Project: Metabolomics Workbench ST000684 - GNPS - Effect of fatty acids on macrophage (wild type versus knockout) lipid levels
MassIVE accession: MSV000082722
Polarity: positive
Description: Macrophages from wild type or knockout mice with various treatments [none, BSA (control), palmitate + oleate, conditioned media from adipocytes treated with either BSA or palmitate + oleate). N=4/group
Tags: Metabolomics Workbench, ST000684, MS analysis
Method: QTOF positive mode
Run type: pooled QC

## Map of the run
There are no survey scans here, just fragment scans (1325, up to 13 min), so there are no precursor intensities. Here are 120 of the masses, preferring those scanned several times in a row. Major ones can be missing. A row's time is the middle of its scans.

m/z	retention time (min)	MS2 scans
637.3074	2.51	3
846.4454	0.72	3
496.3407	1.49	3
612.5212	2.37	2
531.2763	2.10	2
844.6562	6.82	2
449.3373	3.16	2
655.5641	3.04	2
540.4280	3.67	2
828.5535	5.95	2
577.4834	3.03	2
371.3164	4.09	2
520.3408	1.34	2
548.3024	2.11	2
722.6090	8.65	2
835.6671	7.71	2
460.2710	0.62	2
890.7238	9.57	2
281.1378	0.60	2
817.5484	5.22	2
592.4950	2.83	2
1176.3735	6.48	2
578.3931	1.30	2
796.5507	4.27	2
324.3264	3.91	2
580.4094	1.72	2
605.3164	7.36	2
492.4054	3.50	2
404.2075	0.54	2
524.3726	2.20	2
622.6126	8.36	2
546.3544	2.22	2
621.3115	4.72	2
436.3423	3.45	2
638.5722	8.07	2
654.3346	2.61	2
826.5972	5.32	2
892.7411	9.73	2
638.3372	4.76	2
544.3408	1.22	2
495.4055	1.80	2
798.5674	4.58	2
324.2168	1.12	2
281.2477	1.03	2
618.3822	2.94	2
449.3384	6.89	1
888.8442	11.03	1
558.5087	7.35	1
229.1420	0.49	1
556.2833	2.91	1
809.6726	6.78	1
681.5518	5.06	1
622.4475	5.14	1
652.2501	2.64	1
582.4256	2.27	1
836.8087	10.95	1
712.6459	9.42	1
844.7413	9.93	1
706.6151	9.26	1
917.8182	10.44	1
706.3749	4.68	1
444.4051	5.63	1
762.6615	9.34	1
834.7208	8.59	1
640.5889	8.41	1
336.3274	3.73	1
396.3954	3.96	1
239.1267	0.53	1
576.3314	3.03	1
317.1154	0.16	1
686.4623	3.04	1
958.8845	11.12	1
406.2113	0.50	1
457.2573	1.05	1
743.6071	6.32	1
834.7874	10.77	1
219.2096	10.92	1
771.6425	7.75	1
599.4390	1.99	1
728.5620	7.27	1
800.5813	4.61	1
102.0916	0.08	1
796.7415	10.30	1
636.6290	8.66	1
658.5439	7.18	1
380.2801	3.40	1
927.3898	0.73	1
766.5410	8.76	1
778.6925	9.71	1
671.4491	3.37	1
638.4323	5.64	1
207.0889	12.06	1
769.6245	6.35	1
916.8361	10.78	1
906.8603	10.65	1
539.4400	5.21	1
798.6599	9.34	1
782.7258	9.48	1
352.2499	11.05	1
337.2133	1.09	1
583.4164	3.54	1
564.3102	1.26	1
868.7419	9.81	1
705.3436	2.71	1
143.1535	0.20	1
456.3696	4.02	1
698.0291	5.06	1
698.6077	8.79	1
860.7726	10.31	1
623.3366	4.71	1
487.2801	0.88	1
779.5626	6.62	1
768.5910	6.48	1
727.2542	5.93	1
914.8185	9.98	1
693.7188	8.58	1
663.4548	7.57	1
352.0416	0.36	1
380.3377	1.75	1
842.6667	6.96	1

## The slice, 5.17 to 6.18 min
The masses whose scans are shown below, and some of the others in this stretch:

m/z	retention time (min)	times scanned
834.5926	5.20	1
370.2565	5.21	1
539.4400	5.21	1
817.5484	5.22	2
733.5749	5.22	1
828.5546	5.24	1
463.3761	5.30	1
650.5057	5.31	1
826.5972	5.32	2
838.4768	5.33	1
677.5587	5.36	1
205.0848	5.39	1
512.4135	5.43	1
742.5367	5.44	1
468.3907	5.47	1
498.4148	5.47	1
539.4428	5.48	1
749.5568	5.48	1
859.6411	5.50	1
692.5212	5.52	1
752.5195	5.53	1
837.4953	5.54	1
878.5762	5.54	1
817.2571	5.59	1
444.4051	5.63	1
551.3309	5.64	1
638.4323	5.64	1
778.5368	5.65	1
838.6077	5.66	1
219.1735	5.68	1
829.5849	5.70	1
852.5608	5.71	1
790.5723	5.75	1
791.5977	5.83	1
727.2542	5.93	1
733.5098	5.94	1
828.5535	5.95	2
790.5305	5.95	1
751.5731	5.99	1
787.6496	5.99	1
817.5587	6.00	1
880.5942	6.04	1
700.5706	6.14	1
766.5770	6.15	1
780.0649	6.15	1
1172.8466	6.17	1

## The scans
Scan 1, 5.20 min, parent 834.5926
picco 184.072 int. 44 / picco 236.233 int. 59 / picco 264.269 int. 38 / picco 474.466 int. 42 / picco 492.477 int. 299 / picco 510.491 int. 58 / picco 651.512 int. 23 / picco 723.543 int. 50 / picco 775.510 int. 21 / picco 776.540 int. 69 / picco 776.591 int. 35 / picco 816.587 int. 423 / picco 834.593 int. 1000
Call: Ion formula C44H84NO13+; adduct and structure open.

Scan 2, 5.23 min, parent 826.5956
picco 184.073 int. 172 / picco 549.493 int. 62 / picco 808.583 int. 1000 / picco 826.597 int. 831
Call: Tentatively the lipid PC 38:4;O (C46H84NO9P, [M+H]+). A better scan would help confirm this.
Peak formulas, by exact mass:
  m/z 184.073 C5H15NO4P+
  m/z 808.583 C46H83NO8P+ (loss of H2O)
  m/z 826.597 C46H85NO9P+ precursor

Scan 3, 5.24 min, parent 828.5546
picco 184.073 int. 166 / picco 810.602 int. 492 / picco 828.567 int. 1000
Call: Best ion formula, uncertain: C48H79NO8P+.

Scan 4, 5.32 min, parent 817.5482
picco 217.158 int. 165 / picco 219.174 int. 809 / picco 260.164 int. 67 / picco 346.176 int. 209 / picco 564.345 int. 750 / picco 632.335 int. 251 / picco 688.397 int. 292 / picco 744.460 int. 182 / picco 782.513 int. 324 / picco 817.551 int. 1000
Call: Likely formula C48H69N3O7 ([M+NH4]+, ion C48H73N4O7+). Likely class: Benzene and substituted derivatives.
Chance of each structure for C48H69N3O7 [M+NH4]+:
  CC(C)(C)c1cc(Cn2c(=O)n(Cc3cc(C(C)(C)C)c(O)c(C(C)(C)C)c3)c(=O)n(C(O)c3cc(C(C)(C)C)c(O)c(C(C)(C)C)c3)c2=O)cc(C(C)(C)C)c1O (in silico): 12%
  CC(C)(C)c1cc(Cn2c(=O)n(Cc3cc(C(C)(C)C)c(O)c(C(C)(C)C)c3)c(=O)n(Cc3cc(C(C)(C)C)c(O)c(C(C)(C)CO)c3)c2=O)cc(C(C)(C)C)c1O (in silico): 4%
  something else: 84%
Peak formulas, by exact mass:
  m/z 217.158 C15H21O+
  m/z 219.174 C15H23O+
  m/z 260.164 C16H22NO2+
  m/z 346.176 C18H24N3O4+
  m/z 564.345 C33H46N3O5+
  m/z 632.335 C36H46N3O7+ (loss of C12H27N)
  m/z 688.397 C40H54N3O7+ (loss of C8H19N)
  m/z 744.460 C44H62N3O7+ (loss of C4H11N)
  m/z 782.513 C48H68N3O6+ (loss of H2O + NH3)
  m/z 817.551 C48H73N4O7+ precursor

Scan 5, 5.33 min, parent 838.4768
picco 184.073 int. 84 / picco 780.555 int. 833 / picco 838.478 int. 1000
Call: Best ion formula, uncertain: C48H69KN3O7+. This ion alone may not settle the call.

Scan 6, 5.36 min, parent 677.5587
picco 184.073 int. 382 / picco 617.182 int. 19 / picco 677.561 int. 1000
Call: Likely formula C37H77N2O6P ([M+H]+, ion C37H78N2O6P+). Likely class: Sphingolipids.
Peak formulas, by exact mass:
  m/z 184.073 C5H15NO4P+
  m/z 677.561 C37H78N2O6P+ precursor

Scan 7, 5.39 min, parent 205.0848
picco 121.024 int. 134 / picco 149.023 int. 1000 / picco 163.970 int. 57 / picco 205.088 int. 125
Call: Likely Monobutyl phthalate, CCCCOC(=O)c1ccccc1C(=O)O or a close isomer (C12H14O4, [M+H-H2O]+). Likely class: Benzene and substituted derivatives.
Chance of each structure for C12H14O4 [M+H-H2O]+:
  Monobutyl phthalate, CCCCOC(=O)c1ccccc1C(=O)O: 39%
  something else: 61%
Peak formulas, by exact mass:
  m/z 149.023 C8H5O3+ (loss of C4H8)
  m/z 205.088 C12H13O3+ precursor

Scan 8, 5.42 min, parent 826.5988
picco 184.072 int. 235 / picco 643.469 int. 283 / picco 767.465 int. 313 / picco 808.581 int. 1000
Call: Tentatively the lipid PC 38:4;O (C46H84NO9P, [M+H]+). A better scan would help confirm this.
Peak formulas, by exact mass:
  m/z 184.072 C5H15NO4P+
  m/z 643.469 C36H68O7P+ (loss of C10H17NO2)
  m/z 808.581 C46H83NO8P+ (loss of H2O)

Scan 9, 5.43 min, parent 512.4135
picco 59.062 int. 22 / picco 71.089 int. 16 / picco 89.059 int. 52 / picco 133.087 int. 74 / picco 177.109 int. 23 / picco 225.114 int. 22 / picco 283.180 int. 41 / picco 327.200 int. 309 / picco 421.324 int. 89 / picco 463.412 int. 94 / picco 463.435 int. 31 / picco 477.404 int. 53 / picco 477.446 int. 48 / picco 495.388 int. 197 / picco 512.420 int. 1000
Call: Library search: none. No formula scored well. Small ions: 133.087 C6H13O3+, 89.059 C4H9O2+. Often a marker: 133.087 (polyethylene glycol unit), 89.059 (polyethylene glycol unit); isomers are possible.

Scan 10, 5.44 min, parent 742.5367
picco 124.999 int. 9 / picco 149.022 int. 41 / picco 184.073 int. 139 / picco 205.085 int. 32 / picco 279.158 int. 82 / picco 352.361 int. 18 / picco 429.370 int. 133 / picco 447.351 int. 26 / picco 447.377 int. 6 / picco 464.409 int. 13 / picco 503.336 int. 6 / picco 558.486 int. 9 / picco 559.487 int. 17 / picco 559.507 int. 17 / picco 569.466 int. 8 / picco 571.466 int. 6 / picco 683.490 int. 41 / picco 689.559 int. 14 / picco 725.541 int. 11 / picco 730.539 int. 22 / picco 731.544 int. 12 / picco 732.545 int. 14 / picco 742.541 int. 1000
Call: Ion formula C41H77NO8P+; adduct and structure open. Likely class: Glycerophospholipids.
Peak formulas, by exact mass:
  m/z 124.999 C2H6O4P+
  m/z 149.022 C8H5O3+
  m/z 184.073 C5H15NO4P+
  m/z 205.085 C12H13O3+
  m/z 279.158 C16H23O4+
  m/z 429.370 C29H49O2+
  m/z 464.409 C29H54NO3+
  m/z 558.486 C36H64NO3+ (loss of C5H13O5P)
  m/z 559.507 C37H67O3+ (loss of C4H10NO5P)
  m/z 569.466 C34H66O4P+ (loss of C7H11NO4)
  m/z 683.490 C38H70NO7P+•
  m/z 742.541 C41H77NO8P+ precursor

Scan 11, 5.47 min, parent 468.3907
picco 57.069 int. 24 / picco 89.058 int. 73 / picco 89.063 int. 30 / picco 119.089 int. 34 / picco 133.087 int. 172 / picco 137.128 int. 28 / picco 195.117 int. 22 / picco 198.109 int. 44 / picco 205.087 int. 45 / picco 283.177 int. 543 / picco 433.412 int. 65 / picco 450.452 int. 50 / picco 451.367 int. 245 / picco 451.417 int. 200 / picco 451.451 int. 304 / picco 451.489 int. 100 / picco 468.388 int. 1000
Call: Best ion formula, uncertain: C24H54NO7+.

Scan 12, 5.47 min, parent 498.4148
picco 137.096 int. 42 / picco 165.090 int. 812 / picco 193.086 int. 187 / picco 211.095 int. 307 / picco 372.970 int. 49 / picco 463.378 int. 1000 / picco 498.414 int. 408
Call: Likely formula C29H52O5 ([M+NH4]+, ion C29H56NO5+).
Peak formulas, by exact mass:
  m/z 137.096 C9H13O+
  m/z 165.090 C10H13O2+
  m/z 193.086 C11H13O3+
  m/z 211.095 C11H15O4+
  m/z 463.378 C29H51O4+ (loss of H2O + NH3)
  m/z 498.414 C29H56NO5+ precursor

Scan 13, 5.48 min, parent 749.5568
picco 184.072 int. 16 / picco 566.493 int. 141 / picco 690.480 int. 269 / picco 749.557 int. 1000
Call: Likely formula C41H79N2O6P ([M+Na]+, ion C41H79N2NaO6P+).
Peak formulas, by exact mass:
  m/z 690.480 C38H70NNaO6P+ (loss of C3H9N)
  m/z 749.557 C41H79N2NaO6P+ precursor

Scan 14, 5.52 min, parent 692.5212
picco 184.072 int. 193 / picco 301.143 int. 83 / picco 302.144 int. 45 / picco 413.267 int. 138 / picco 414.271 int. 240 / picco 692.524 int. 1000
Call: Fragments are those of a phosphatidylcholine. Mass fits PC 29:0, C37H74NO8P, as [M+H]+.
Peak formulas, by exact mass:
  m/z 184.072 C5H15NO4P+
  m/z 301.143 C18H21O4+
  m/z 413.267 C19H42O7P+
  m/z 692.524 C37H75NO8P+ precursor

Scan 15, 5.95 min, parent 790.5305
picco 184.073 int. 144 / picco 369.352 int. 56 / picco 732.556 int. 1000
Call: Best ion formula, uncertain: C45H75NO8P+. What was isolated is the M+2 isotope of that ion.

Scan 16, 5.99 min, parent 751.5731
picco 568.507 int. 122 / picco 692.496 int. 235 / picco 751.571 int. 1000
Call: Likely the lipid SM 36:2;O2 (C41H81N2O6P, [M+Na]+).
Peak formulas, by exact mass:
  m/z 692.496 C38H72NNaO6P+ (loss of C3H9N)
  m/z 751.571 C41H81N2NaO6P+ precursor

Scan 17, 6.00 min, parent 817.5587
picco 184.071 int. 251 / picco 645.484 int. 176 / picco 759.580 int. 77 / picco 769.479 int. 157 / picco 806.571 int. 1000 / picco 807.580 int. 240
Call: Best ion formula, uncertain: C45H80NNaO8P+. What was isolated is the M+1 isotope of that ion.

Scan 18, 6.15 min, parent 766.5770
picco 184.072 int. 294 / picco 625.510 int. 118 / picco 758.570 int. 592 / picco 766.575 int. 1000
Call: Ion formula C44H81NO7P+; adduct and structure open.

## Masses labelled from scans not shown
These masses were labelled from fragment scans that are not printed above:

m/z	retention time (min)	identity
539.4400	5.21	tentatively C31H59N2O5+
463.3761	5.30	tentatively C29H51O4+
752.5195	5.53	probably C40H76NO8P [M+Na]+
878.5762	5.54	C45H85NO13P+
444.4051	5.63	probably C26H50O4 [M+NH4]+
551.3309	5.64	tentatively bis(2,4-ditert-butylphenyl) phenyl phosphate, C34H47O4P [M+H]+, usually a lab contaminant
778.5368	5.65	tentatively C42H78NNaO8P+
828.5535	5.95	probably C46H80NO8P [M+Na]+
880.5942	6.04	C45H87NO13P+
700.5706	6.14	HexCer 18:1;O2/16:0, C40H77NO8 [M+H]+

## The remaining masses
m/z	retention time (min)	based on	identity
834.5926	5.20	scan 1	probably C44H84NO13+
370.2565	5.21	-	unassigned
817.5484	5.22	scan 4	probably C48H69N3O7 [M+NH4]+
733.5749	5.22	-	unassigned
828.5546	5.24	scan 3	tentatively C48H79NO8P+
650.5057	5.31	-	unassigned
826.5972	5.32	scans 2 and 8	tentatively PC 38:4;O, C46H84NO9P [M+H]+
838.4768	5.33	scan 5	tentatively C48H69KN3O7+
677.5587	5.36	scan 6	probably C37H77N2O6P [M+H]+
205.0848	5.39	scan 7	likely Monobutyl phthalate or an isomer, C12H14O4 [M+H-H2O]+, usually a lab contaminant
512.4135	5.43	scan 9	unassigned
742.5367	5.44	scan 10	C41H77NO8P+
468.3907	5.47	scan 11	tentatively C24H54NO7+
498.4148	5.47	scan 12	probably C29H52O5 [M+NH4]+
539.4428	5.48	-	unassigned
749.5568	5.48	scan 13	probably C41H79N2O6P [M+Na]+
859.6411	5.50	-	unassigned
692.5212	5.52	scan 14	PC 29:0, C37H74NO8P [M+H]+
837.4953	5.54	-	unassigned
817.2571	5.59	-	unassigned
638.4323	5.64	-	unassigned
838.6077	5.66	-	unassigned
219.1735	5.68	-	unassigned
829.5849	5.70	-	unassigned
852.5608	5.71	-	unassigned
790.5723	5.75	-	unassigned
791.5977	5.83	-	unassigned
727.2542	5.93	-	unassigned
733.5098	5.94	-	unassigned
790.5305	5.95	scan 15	perhaps an isotope peak of C45H75NO8P+
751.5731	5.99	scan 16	likely SM 36:2;O2, C41H81N2O6P [M+Na]+
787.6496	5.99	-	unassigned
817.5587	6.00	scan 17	perhaps an isotope peak of C45H80NNaO8P+
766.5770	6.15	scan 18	probably C44H81NO7P+
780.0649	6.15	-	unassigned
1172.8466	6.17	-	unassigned